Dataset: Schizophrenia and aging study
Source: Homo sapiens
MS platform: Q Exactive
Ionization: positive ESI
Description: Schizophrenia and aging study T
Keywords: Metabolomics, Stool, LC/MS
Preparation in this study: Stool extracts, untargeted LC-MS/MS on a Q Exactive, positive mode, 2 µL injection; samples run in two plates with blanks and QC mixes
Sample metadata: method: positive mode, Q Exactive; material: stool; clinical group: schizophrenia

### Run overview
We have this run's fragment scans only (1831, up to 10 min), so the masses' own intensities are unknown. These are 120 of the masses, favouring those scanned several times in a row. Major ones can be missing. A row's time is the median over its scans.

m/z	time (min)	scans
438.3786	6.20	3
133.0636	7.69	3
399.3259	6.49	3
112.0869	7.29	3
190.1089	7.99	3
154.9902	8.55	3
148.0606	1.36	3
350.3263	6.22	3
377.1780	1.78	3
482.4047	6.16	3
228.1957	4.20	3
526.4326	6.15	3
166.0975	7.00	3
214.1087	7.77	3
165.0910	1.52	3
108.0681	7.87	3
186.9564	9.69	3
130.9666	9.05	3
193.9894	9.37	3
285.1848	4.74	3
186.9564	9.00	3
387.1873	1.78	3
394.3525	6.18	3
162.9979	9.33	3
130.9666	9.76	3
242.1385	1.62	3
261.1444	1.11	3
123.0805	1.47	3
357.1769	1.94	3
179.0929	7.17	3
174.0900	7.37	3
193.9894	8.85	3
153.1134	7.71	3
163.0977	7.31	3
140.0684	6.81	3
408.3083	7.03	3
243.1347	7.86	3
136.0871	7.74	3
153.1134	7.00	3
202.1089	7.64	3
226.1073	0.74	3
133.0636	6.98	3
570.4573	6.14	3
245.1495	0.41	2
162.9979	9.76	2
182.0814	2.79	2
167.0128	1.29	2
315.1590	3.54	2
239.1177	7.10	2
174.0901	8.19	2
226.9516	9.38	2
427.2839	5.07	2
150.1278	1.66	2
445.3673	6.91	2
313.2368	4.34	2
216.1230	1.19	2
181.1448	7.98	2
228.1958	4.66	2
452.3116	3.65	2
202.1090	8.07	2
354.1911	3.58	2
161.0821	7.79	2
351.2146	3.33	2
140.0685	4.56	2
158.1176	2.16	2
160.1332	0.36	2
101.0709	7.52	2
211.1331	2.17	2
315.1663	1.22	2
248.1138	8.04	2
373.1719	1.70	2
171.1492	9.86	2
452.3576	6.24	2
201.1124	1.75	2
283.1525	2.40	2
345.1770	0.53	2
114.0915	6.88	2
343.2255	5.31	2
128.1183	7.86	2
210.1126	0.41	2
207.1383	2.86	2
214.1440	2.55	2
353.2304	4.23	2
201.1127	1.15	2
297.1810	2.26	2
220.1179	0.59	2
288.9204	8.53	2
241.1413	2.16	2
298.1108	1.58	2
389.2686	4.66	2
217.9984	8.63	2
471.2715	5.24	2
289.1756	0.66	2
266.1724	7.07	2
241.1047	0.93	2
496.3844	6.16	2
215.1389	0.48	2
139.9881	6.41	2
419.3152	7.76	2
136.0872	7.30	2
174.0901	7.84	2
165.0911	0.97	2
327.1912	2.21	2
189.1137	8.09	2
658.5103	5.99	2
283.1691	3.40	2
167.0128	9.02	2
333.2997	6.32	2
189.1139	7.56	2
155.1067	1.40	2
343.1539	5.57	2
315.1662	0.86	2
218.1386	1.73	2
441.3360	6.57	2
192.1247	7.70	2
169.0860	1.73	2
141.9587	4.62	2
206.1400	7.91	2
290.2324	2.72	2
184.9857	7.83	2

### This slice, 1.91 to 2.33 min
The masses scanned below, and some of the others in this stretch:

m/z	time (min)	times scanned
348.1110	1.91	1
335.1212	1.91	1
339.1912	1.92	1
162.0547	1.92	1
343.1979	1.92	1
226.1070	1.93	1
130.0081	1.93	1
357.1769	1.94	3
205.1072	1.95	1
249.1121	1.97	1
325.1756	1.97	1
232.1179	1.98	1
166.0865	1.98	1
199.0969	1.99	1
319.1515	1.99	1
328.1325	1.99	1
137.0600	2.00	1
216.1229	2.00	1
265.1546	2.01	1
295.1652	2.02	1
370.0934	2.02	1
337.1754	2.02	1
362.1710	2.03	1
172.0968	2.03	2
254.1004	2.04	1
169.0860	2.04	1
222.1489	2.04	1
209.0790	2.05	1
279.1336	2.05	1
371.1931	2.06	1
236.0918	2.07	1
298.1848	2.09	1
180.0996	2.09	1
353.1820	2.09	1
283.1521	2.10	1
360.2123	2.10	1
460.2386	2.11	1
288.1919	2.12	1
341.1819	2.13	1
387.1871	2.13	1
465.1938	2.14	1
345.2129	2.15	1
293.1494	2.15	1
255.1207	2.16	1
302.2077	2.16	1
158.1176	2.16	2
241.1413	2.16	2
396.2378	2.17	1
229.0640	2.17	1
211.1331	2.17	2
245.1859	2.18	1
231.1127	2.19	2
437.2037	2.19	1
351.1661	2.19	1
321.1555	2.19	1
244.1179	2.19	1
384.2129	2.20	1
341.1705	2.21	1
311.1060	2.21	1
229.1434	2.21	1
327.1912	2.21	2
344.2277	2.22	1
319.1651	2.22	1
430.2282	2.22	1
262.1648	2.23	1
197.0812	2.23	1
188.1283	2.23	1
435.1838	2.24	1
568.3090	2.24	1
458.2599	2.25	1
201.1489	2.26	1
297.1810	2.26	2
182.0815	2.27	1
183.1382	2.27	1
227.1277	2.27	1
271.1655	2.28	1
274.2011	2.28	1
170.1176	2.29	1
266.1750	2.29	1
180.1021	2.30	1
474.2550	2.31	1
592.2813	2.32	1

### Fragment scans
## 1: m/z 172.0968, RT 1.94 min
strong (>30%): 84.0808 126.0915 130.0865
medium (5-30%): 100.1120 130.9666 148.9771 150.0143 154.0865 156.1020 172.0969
Likely formula C8H13NO3 ([M+H]+, ion C8H14NO3+). Estimated probability 0.84.
Annotated peaks: m/z 84.0808 C5H10N+ (C3H4O3 lost) | m/z 100.1120 C6H14N+ (C2O3 lost) | m/z 126.0915 C7H12NO+ (CH2O2 lost) | m/z 130.0865 C6H12NO2+ (C2H2O lost) | m/z 154.0865 C8H12NO2+ (H2O lost) | m/z 172.0969 C8H14NO3+ (precursor)

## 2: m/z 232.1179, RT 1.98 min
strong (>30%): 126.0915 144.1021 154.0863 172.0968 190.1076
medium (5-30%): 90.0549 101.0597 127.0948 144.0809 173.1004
Likely formula C10H17NO5 ([M+H]+, ion C10H18NO5+). Estimated probability 0.94. Likely class: Carboxylic acids and derivatives.
Annotated peaks: m/z 90.0549 C3H8NO2+ | m/z 101.0597 C5H9O2+ | m/z 126.0915 C7H12NO+ | m/z 144.1021 C7H14NO2+ (C3H4O3 lost) | m/z 154.0863 C8H12NO2+ (C2H6O3 lost) | m/z 172.0968 C8H14NO3+ (C2H4O2 lost) | m/z 190.1076 C8H16NO4+ (C2H2O lost)

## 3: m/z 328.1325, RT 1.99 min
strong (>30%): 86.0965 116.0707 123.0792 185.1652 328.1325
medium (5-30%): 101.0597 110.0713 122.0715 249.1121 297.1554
By mass alone: 122.0715 C6H8N3+, 116.0707 C5H10NO2+, 110.0713 C5H8N3+, 101.0597 C5H9O2+, 86.0965 C5H12N+. Possible markers: 110.0713 (histidine immonium), 86.0965 (leucine or isoleucine immonium). Ranked ion formulas (unconfirmed): C14H22N3O4S+, score 0.48.

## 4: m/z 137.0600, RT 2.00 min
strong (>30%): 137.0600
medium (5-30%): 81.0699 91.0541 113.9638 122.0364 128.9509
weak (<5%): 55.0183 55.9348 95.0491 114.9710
Ion formula C8H9O2+; adduct and structure open. Estimated probability 0.99.
Annotated peaks: m/z 55.0183 C3H3O+ (C5H6O lost) | m/z 81.0699 C6H9+ (C2O2 lost) | m/z 91.0541 C7H7+ (CH2O2 lost) | m/z 95.0491 C6H7O+ (C2H2O lost) | m/z 122.0364 C7H6O2+• | m/z 137.0600 C8H9O2+ (precursor)

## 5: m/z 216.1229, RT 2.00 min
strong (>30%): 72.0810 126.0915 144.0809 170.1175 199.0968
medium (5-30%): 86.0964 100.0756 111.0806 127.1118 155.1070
Likely formula C10H17NO4 ([M+H]+, ion C10H18NO4+). Estimated probability 0.79.
Annotated peaks: m/z 72.0810 C4H10N+ | m/z 86.0964 C5H12N+ | m/z 100.0756 C5H10NO+ | m/z 111.0806 C7H11O+ | m/z 126.0915 C7H12NO+ (C3H6O3 lost) | m/z 127.1118 C8H15O+ (C2H3NO3 lost) | m/z 144.0809 C10H10N+ | m/z 155.1070 C9H15O2+ (CH3NO2 lost) | m/z 170.1175 C9H16NO2+ (CH2O2 lost) | m/z 199.0968 C10H15O4+ (NH3 lost)
Chance of each structure for C10H17NO4 [M+H]+: 0.21 3-methyl-2-(4-oxopentanoylamino)butanoic acid, CC(=O)CCC(=O)NC(C(=O)O)C(C)C | 0.79 not listed

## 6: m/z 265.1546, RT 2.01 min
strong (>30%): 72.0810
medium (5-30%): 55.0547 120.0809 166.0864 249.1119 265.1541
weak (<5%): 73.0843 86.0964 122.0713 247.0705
C14H20N2O3, seen as [M+H]+. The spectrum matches Valylphenylalanine, CC(C)C(N)C(=O)NC(Cc1ccccc1)C(=O)O (MSI level 2). Class: Organic acids and derivatives > Carboxylic acids and derivatives.
Annotated peaks: m/z 55.0547 C4H7+ | m/z 72.0810 C4H10N+ valine immonium | m/z 86.0964 C5H12N+ | m/z 120.0809 C8H10N+ phenylalanine immonium | m/z 166.0864 C9H12NO2+ (piece *NC(Cc1ccccc1)C(=O)O) | m/z 265.1541 C14H21N2O3+ (precursor)

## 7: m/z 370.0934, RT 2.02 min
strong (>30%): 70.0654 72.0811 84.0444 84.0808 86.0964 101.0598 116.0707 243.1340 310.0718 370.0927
Neutral losses: C2H4O2 to 310.0718. By mass alone: 116.0707 C5H10NO2+, 101.0598 C5H9O2+, 86.0964 C5H12N+, 84.0808 C5H10N+, 84.0444 C4H6NO+, 72.0811 C4H10N+, 70.0654 C4H8N+. Possible markers: 86.0964 (leucine or isoleucine immonium), 84.0808 (lysine or pipecolate immonium), 84.0444 (glutamate or glutamine fragment).

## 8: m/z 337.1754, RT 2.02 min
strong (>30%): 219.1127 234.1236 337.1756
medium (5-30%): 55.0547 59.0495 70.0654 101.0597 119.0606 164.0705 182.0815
By mass alone: 119.0606 C7H7N2+, 101.0597 C5H9O2+, 70.0654 C4H8N+, 59.0495 C3H7O+, 55.0547 C4H7+. Possible markers: 70.0654 (proline immonium).

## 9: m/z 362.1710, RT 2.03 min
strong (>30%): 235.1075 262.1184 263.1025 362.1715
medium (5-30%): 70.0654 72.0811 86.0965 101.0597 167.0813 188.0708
Best ion formula, uncertain: C18H24N3O5+. Estimated probability 0.57.
Annotated peaks: m/z 70.0654 C4H8N+ | m/z 72.0811 C4H10N+ | m/z 86.0965 C5H12N+ | m/z 101.0597 C5H9O2+ | m/z 167.0813 C8H11N2O2+ | m/z 188.0708 C11H10NO2+ | m/z 235.1075 C12H15N2O3+ | m/z 262.1184 C13H16N3O3+ | m/z 263.1025 C13H15N2O4+ (C5H9NO lost) | m/z 362.1715 C18H24N3O5+ (precursor)

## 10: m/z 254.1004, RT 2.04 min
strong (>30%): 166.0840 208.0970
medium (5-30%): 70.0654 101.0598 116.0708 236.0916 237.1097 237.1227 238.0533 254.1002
Appears at about the same time as scan 2, and the two masses fit one molecule, C10H17NO5, as [M+H]+ there and [M+Na]+ here. The ion is then C10H17NNaO5+.
Annotated peaks: m/z 70.0654 C4H8N+ | m/z 101.0598 C5H9O2+ | m/z 116.0708 C5H10NO2+ | m/z 166.0840 C7H13NNaO2+ (C3H4O3 lost) | m/z 254.1002 C10H17NNaO5+ (precursor)

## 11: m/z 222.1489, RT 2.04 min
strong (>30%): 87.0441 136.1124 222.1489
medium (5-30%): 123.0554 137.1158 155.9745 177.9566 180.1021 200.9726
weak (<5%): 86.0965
Ion formula C13H20NO2+; adduct and structure open. Estimated probability 0.91.
Annotated peaks: m/z 86.0965 C5H12N+ | m/z 87.0441 C4H7O2+ | m/z 136.1124 C9H14N+ (C4H6O2 lost) | m/z 180.1021 C10H14NO2+ (C3H6 lost) | m/z 222.1489 C13H20NO2+ (precursor)

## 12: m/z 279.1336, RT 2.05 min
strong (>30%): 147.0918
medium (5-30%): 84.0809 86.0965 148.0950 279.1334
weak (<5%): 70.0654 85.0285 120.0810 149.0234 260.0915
[M+H]+ of C14H18N2O4, probably alpha-ribazole, Cc1cc2ncn(C3OC(CO)C(O)C3O)c2cc1C. Estimated probability 0.78. Likely class: Nucleoside and nucleotide analogues.
Annotated peaks: m/z 84.0809 C5H10N+ | m/z 86.0965 C5H12N+ | m/z 147.0918 C9H11N2+ (piece *n1cnc2cc(C)c(C)cc21) | m/z 279.1334 C14H19N2O4+ (precursor)
Chance of each structure for C14H18N2O4 [M+H]+: 0.78 alpha-ribazole, Cc1cc2ncn(C3OC(CO)C(O)C3O)c2cc1C | 0.22 not listed

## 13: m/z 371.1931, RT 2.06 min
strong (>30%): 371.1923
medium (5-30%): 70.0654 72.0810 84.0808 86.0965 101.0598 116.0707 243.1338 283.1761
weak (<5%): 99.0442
Best ion formula, uncertain: C16H27N4O6+. The call may need more than this one scan. Estimated probability 0.51.
Annotated peaks: m/z 70.0654 C4H8N+ | m/z 72.0810 C4H10N+ | m/z 84.0808 C5H10N+ | m/z 86.0965 C5H12N+ | m/z 99.0442 C5H7O2+ | m/z 101.0598 C5H9O2+ | m/z 116.0707 C5H10NO2+ | m/z 243.1338 C11H19N2O4+ | m/z 283.1761 C13H23N4O3+ (C3H4O3 lost) | m/z 371.1923 C16H27N4O6+ (precursor)

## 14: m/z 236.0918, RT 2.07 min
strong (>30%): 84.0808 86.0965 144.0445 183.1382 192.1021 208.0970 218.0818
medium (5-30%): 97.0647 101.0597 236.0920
Ion formula C12H14NO4+; adduct and structure open. Estimated probability 0.98.
Annotated peaks: m/z 84.0808 C5H10N+ | m/z 97.0647 C6H9O+ | m/z 101.0597 C5H9O2+ | m/z 144.0445 C9H6NO+ (C3H8O3 lost) | m/z 192.1021 C11H14NO2+ (CO2 lost) | m/z 208.0970 C11H14NO3+ (CO lost) | m/z 218.0818 C12H12NO3+ (H2O lost) | m/z 236.0920 C12H14NO4+ (precursor)

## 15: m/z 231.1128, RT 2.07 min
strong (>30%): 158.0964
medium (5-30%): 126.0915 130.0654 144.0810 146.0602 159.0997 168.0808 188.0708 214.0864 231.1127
[M+H]+, C13H14N2O2, CC1NC(C(=O)O)Cc2c1[nH]c1ccccc21, Tetrahydroharman-3-carboxylic acid [level 2]. Compound class: Alkaloids and derivatives / Harmala alkaloids.
Annotated peaks: m/z 130.0654 C9H8N+ indolylmethyl (quinolinium) | m/z 144.0810 C10H10N+ (C3H5NO2 lost) | m/z 146.0602 C9H8NO+ (C4H7NO lost) | m/z 158.0964 C11H12N+ (C2H3NO2 lost) | m/z 168.0808 C12H10N+ (CH5NO2 lost) | m/z 188.0708 C11H10NO2+ (C2H5N lost) | m/z 214.0864 C13H12NO2+ (NH3 lost) | m/z 231.1127 C13H15N2O2+ (precursor)

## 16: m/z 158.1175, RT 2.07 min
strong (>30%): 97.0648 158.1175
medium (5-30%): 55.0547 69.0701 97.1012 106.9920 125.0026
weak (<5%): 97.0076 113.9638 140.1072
Ion formula C8H16NO2+; adduct and structure open. Estimated probability 1.00.
Annotated peaks: m/z 55.0547 C4H7+ | m/z 69.0701 C5H9+ (C3H7NO2 lost) | m/z 97.0648 C6H9O+ (C2H7NO lost) | m/z 97.1012 C7H13+ (CH3NO2 lost) | m/z 140.1072 C8H14NO+ (H2O lost) | m/z 158.1175 C8H16NO2+ (precursor)

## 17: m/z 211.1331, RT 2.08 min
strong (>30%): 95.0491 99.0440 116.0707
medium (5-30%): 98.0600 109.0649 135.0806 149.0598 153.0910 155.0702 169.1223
Likely formula C12H18O3 ([M+H]+, ion C12H19O3+). Estimated probability 0.86.
Annotated peaks: m/z 95.0491 C6H7O+ | m/z 99.0440 C5H7O2+ | m/z 109.0649 C7H9O+ | m/z 135.0806 C9H11O+ (C3H8O2 lost) | m/z 149.0598 C9H9O2+ | m/z 153.0910 C9H13O2+ (C3H6O lost) | m/z 155.0702 C8H11O3+ (C4H8 lost) | m/z 169.1223 C10H17O2+ (C2H2O lost)

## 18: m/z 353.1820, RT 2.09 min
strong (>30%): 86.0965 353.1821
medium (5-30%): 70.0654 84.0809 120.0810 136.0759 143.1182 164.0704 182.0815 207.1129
Ranked ion formulas (unconfirmed): C16H25N4O5+, score 0.60. Top candidate: [M+H]+ of C16H24N4O5. Under C16H25N4O5+: assigned product ions: 207.1129 C11H15N2O2+, 182.0815 C9H12NO3+, 164.0704 C9H10NO2+, 143.1182 C7H15N2O+, 136.0759 C8H10NO+, 120.0810 C8H10N+, 86.0965 C5H12N+, 84.0809 C5H10N+, 70.0654 C4H8N+.

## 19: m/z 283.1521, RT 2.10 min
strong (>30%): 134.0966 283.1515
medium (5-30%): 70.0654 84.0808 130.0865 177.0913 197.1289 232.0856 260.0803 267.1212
By mass alone: 134.0966 C9H12N+, 130.0865 C6H12NO2+, 84.0808 C5H10N+, 70.0654 C4H8N+. Possible markers: 84.0808 (lysine or pipecolate immonium), 70.0654 (proline immonium).

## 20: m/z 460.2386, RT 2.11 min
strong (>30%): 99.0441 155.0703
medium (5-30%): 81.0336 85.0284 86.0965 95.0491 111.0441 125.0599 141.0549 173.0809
Likely formula C18H34O12 ([M+NH4]+, ion C18H38NO12+). Estimated probability 0.92.
Annotated peaks: m/z 81.0336 C5H5O+ | m/z 85.0284 C4H5O2+ | m/z 95.0491 C6H7O+ | m/z 99.0441 C5H7O2+ | m/z 111.0441 C6H7O2+ | m/z 125.0599 C7H9O2+ | m/z 141.0549 C7H9O3+ | m/z 155.0703 C8H11O3+ | m/z 173.0809 C8H13O4+

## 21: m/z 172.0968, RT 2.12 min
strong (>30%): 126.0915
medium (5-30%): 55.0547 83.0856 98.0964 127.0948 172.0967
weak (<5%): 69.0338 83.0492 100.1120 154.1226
Likely formula C8H13NO3 ([M+H]+, ion C8H14NO3+). Estimated probability 0.93. Likely class: Carboxylic acids and derivatives.
Annotated peaks: m/z 55.0547 C4H7+ | m/z 69.0338 C4H5O+ | m/z 83.0856 C6H11+ (C2H3NO3 lost) | m/z 98.0964 C6H12N+ (C2H2O3 lost) | m/z 126.0915 C7H12NO+ (CH2O2 lost) | m/z 172.0967 C8H14NO3+ (precursor)

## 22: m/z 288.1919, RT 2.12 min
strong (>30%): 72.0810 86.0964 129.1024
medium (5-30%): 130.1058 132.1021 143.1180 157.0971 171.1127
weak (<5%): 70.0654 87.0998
Level 3: related to the [M+H]+ ion of ValylIsoleucine, CCC(C)C(NC(=O)C(N)C(C)C)C(=O)O, with +C2H3NO (+57.0215 Da). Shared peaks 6, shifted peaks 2. Formula C13H25N3O4, [M+H]+. The scaffold is a hypothesis.
Annotated peaks: m/z 70.0654 C4H8N+ | m/z 72.0810 C4H10N+ | m/z 86.0964 C5H12N+ | m/z 129.1024 C6H13N2O+ | m/z 132.1021 C6H14NO2+ | m/z 143.1180 C7H15N2O+

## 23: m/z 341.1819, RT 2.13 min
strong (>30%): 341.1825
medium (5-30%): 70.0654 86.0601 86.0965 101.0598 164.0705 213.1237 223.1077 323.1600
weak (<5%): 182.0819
By mass alone: 101.0598 C5H9O2+, 86.0965 C5H12N+, 86.0601 C4H8NO+, 70.0654 C4H8N+. Possible markers: 86.0965 (leucine or isoleucine immonium), 70.0654 (proline immonium).

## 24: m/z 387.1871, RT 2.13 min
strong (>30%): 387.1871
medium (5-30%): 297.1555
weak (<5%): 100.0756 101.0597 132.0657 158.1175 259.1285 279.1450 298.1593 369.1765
Best ion formula, uncertain: C16H27N4O7+. Estimated probability 0.81.
Annotated peaks: m/z 100.0756 C5H10NO+ | m/z 101.0597 C5H9O2+ | m/z 132.0657 C5H10NO3+ | m/z 158.1175 C8H16NO2+ | m/z 259.1285 C11H19N2O5+ | m/z 297.1555 C13H21N4O4+ (C3H6O3 lost) | m/z 369.1765 C16H25N4O6+ (H2O lost) | m/z 387.1871 C16H27N4O7+ (precursor)

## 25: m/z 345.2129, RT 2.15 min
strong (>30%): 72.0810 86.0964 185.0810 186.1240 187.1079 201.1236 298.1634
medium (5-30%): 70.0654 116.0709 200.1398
Likely formula C15H28N4O5 ([M+H]+, ion C15H29N4O5+). Estimated probability 0.93.
Annotated peaks: m/z 70.0654 C4H8N+ | m/z 72.0810 C4H10N+ | m/z 86.0964 C5H12N+ | m/z 116.0709 C5H10NO2+ | m/z 185.0810 C9H13O4+ | m/z 186.1240 C8H16N3O2+ | m/z 187.1079 C8H15N2O3+ | m/z 200.1398 C9H18N3O2+ | m/z 201.1236 C9H17N2O3+ | m/z 298.1634 C13H22N4O4+•

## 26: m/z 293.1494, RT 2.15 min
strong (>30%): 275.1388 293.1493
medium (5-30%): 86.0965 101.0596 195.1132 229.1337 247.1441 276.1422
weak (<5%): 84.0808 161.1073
Ion formula C15H21N2O4+; adduct and structure open. Estimated probability 0.96.
Annotated peaks: m/z 86.0965 C5H12N+ | m/z 101.0596 C5H9O2+ | m/z 161.1073 C10H13N2+ | m/z 195.1132 C10H15N2O2+ (C5H6O2 lost) | m/z 229.1337 C14H17N2O+ (CH2O2 + H2O lost) | m/z 247.1441 C14H19N2O2+ (CH2O2 lost) | m/z 275.1388 C15H19N2O3+ (H2O lost) | m/z 293.1493 C15H21N2O4+ (precursor)

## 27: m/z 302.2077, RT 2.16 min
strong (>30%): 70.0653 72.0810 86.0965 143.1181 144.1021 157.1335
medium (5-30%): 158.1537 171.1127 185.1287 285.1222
Likely formula C14H27N3O4 ([M+H]+, ion C14H28N3O4+). Estimated probability 0.95.
Annotated peaks: m/z 70.0653 C4H8N+ | m/z 72.0810 C4H10N+ | m/z 86.0965 C5H12N+ | m/z 143.1181 C7H15N2O+ | m/z 144.1021 C7H14NO2+ | m/z 157.1335 C8H17N2O+ | m/z 158.1537 C9H20NO+ | m/z 171.1127 C8H15N2O2+ | m/z 185.1287 C9H17N2O2+

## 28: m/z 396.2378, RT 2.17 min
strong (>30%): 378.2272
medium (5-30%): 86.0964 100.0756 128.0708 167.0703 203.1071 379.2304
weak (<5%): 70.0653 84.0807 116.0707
Ion formula C21H34NO6+; adduct and structure open. Estimated probability 0.93.
Annotated peaks: m/z 70.0653 C4H8N+ | m/z 86.0964 C5H12N+ | m/z 100.0756 C5H10NO+ | m/z 116.0707 C5H10NO2+ | m/z 128.0708 C6H10NO2+ | m/z 167.0703 C9H11O3+ | m/z 203.1071 C13H15O2+ | m/z 378.2272 C21H32NO5+ (H2O lost)

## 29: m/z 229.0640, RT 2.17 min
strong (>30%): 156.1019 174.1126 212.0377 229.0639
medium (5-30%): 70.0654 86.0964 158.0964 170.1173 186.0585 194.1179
Best ion formula, uncertain: C9H13N2O3S+. The call may need more than this one scan.

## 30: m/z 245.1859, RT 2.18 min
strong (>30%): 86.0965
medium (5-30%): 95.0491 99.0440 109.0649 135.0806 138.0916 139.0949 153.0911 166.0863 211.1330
Likely formula C12H24N2O3 ([M+H]+, ion C12H25N2O3+). Estimated probability 0.90. Likely class: Carboxylic acids and derivatives.
Annotated peaks: m/z 86.0965 C5H12N+ | m/z 95.0491 C6H7O+ | m/z 99.0440 C5H7O2+ | m/z 109.0649 C7H9O+ | m/z 135.0806 C9H11O+ | m/z 153.0911 C9H13O2+

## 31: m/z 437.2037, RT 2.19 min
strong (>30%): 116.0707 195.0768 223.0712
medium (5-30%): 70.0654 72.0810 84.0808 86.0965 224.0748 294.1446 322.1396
Best ion formula, uncertain: C20H29N4O7+. Estimated probability 0.58.
Annotated peaks: m/z 70.0654 C4H8N+ | m/z 72.0810 C4H10N+ | m/z 84.0808 C5H10N+ | m/z 86.0965 C5H12N+ | m/z 116.0707 C5H10NO2+ | m/z 195.0768 C9H11N2O3+ | m/z 223.0712 C10H11N2O4+ | m/z 294.1446 C14H20N3O4+ | m/z 322.1396 C15H20N3O5+

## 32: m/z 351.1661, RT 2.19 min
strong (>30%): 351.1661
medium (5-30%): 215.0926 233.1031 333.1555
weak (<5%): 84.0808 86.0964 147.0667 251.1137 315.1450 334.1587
Likely formula C16H22N4O5 ([M+H]+, ion C16H23N4O5+). Estimated probability 0.71.
Annotated peaks: m/z 84.0808 C5H10N+ | m/z 86.0964 C5H12N+ | m/z 147.0667 C7H7N4+ | m/z 215.0926 C11H11N4O+ | m/z 233.1031 C11H13N4O2+ | m/z 251.1137 C11H15N4O3+ | m/z 315.1450 C16H19N4O3+ (2 H2O lost) | m/z 333.1555 C16H21N4O4+ (H2O lost) | m/z 351.1661 C16H23N4O5+ (precursor)

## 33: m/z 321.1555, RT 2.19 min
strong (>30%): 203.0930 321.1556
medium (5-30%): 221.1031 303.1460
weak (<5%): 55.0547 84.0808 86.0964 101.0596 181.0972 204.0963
Formula C15H20N4O4 ([M+H]+), rings plus double bonds: 8. No structure assigned.
Annotated peaks: m/z 55.0547 C4H7+ | m/z 84.0808 C5H10N+ | m/z 86.0964 C5H12N+ | m/z 101.0596 C5H9O2+ | m/z 181.0972 C9H13N2O2+ | m/z 203.0930 C10H11N4O+ | m/z 221.1031 C10H13N4O2+ | m/z 303.1460 C15H19N4O3+ (H2O lost) | m/z 321.1556 C15H21N4O4+ (precursor)

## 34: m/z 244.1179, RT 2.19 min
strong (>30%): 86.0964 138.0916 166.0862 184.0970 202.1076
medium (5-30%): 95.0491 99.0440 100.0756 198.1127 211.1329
Likely formula C11H17NO5 ([M+H]+, ion C11H18NO5+). Estimated probability 0.85. Likely class: Carboxylic acids and derivatives.
Annotated peaks: m/z 86.0964 C5H12N+ | m/z 95.0491 C6H7O+ | m/z 99.0440 C5H7O2+ | m/z 100.0756 C5H10NO+ | m/z 138.0916 C8H12NO+ | m/z 166.0862 C9H12NO2+ (C2H6O3 lost) | m/z 184.0970 C9H14NO3+ (C2H4O2 lost) | m/z 198.1127 C10H16NO3+ (CH2O2 lost) | m/z 202.1076 C9H16NO4+ (C2H2O lost)

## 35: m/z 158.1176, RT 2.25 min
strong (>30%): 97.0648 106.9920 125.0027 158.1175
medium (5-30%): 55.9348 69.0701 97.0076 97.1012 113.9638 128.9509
Ion formula C8H16NO2+; adduct and structure open. A better scan would help confirm this.

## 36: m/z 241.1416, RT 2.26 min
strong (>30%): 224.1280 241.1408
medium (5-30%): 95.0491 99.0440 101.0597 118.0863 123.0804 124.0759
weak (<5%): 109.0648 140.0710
Best ion formula, uncertain: C11H22NaO4+. Another ion of the same compound would help confirm this.

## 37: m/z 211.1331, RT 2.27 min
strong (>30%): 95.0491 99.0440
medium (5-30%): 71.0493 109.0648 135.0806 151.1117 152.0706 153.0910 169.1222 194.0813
Ion formula C12H19O3+; adduct and structure open. Estimated probability 1.00.
Annotated peaks: m/z 71.0493 C4H7O+ | m/z 95.0491 C6H7O+ | m/z 99.0440 C5H7O2+ | m/z 109.0648 C7H9O+ | m/z 135.0806 C9H11O+ (C3H8O2 lost) | m/z 151.1117 C10H15O+ (C2H4O2 lost) | m/z 153.0910 C9H13O2+ (C3H6O lost) | m/z 169.1222 C10H17O2+ (C2H2O lost)

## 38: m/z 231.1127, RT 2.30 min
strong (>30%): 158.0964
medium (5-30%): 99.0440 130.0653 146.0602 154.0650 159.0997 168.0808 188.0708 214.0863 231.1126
C13H14N2O2, [M+H]+: Tetrahydroharman-3-carboxylic acid or an isomer (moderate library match). CC1NC(C(=O)O)Cc2c1[nH]c1ccccc21. Class: Alkaloids and derivatives > Harmala alkaloids.
Annotated peaks: m/z 130.0653 C9H8N+ | m/z 146.0602 C9H8NO+ (C4H7NO lost) | m/z 154.0650 C11H8N+ (C2H7NO2 lost) | m/z 158.0964 C11H12N+ (C2H3NO2 lost) | m/z 168.0808 C12H10N+ (CH5NO2 lost) | m/z 188.0708 C11H10NO2+ (C2H5N lost) | m/z 214.0863 C13H12NO2+ (NH3 lost) | m/z 231.1126 C13H15N2O2+ (precursor)

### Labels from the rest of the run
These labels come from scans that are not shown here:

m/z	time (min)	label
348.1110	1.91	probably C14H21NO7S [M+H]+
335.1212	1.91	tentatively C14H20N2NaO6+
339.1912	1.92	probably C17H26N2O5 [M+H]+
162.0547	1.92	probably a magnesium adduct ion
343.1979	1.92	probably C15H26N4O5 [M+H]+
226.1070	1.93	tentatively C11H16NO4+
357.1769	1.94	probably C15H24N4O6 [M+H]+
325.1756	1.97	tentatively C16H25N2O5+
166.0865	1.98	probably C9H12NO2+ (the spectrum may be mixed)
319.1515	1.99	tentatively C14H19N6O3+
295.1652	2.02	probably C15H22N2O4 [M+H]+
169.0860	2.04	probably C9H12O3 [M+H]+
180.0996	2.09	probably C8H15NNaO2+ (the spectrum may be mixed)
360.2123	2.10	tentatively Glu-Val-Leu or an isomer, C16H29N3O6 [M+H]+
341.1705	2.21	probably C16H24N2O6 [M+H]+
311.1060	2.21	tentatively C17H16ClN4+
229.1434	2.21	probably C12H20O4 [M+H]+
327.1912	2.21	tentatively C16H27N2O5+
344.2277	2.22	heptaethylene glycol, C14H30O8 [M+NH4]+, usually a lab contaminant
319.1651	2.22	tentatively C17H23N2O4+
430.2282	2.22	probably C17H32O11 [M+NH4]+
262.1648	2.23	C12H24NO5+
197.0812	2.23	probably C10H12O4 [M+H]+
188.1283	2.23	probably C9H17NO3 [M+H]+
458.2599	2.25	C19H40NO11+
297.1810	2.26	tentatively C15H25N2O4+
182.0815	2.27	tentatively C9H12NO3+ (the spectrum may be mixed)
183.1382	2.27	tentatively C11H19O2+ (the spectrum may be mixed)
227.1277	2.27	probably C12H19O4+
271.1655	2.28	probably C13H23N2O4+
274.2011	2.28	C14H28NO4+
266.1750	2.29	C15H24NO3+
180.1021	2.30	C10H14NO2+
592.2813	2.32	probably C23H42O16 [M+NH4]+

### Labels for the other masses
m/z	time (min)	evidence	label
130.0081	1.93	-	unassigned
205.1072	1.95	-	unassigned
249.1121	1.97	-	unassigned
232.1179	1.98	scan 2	probably C10H17NO5 [M+H]+
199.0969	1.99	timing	probably [M+H-NH3]+ of the molecule that gives 216.1229 (C10H17NO4)
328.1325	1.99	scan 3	unassigned
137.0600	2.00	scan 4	C8H9O2+
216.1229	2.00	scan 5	probably C10H17NO4 [M+H]+
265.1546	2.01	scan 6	putatively Valylphenylalanine, C14H20N2O3 [M+H]+
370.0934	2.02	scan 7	unassigned
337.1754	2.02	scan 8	unassigned
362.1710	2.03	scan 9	tentatively C18H24N3O5+
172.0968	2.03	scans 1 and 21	probably C8H13NO3 [M+H]+
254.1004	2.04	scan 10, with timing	probably [M+Na]+ of the molecule that gives 232.1179 (C10H17NO5)
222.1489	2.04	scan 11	C13H20NO2+
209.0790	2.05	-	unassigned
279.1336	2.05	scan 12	likely alpha-ribazole, C14H18N2O4 [M+H]+
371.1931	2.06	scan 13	tentatively C16H27N4O6+
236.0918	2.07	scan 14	C12H14NO4+
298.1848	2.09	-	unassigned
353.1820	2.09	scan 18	unassigned
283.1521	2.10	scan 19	unassigned
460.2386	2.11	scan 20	probably C18H34O12 [M+NH4]+
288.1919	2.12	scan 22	probably C13H25N3O4 [M+H]+
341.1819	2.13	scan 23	unassigned
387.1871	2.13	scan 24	tentatively C16H27N4O7+
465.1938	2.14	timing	probably [M+Na]+ of the molecule that gives 460.2386 (C18H34O12)
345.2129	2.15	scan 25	probably C15H28N4O5 [M+H]+
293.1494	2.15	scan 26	C15H21N2O4+
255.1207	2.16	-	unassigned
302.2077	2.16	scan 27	probably C14H27N3O4 [M+H]+
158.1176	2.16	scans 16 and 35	C8H16NO2+
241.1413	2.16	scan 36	tentatively C11H22NaO4+
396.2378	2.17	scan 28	C21H34NO6+
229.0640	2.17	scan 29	tentatively C9H13N2O3S+
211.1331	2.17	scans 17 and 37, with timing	probably [M+H-H2O]+ of the molecule that gives 229.1434 (C12H20O4)
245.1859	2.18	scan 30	probably C12H24N2O3 [M+H]+
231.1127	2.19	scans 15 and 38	putatively Tetrahydroharman-3-carboxylic acid, C13H14N2O2 [M+H]+
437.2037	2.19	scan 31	tentatively C20H29N4O7+
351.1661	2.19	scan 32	probably C16H22N4O5 [M+H]+
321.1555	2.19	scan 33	probably C15H20N4O4 [M+H]+
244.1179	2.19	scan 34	probably C11H17NO5 [M+H]+
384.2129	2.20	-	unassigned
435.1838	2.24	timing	probably [M+Na]+ of the molecule that gives 430.2282 (C17H32O11)
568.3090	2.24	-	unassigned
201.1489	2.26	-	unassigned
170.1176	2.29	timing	probably [M+H-H2O]+ of the molecule that gives 188.1283 (C9H17NO3)
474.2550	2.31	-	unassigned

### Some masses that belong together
- At 1.98 min, 2 masses probably come from one molecule, C10H17NO5: 232.1179 [M+H]+ and 254.1004 [M+Na]+.
- At 2.00 min, 2 masses probably come from one molecule, C10H17NO4: 216.1229 [M+H]+ and 199.0969 [M+H-NH3]+.
- At 2.11 min, 2 masses probably come from one molecule, C18H34O12: 460.2386 [M+NH4]+ and 465.1938 [M+Na]+.
- At 2.21 min, 2 masses probably come from one molecule, C12H20O4: 229.1434 [M+H]+ and 211.1331 [M+H-H2O]+.
- At 2.22 min, 2 masses probably come from one molecule, C17H32O11: 430.2282 [M+NH4]+ and 435.1838 [M+Na]+.
- At 2.23 min, 2 masses probably come from one molecule, C9H17NO3: 188.1283 [M+H]+ and 170.1176 [M+H-H2O]+.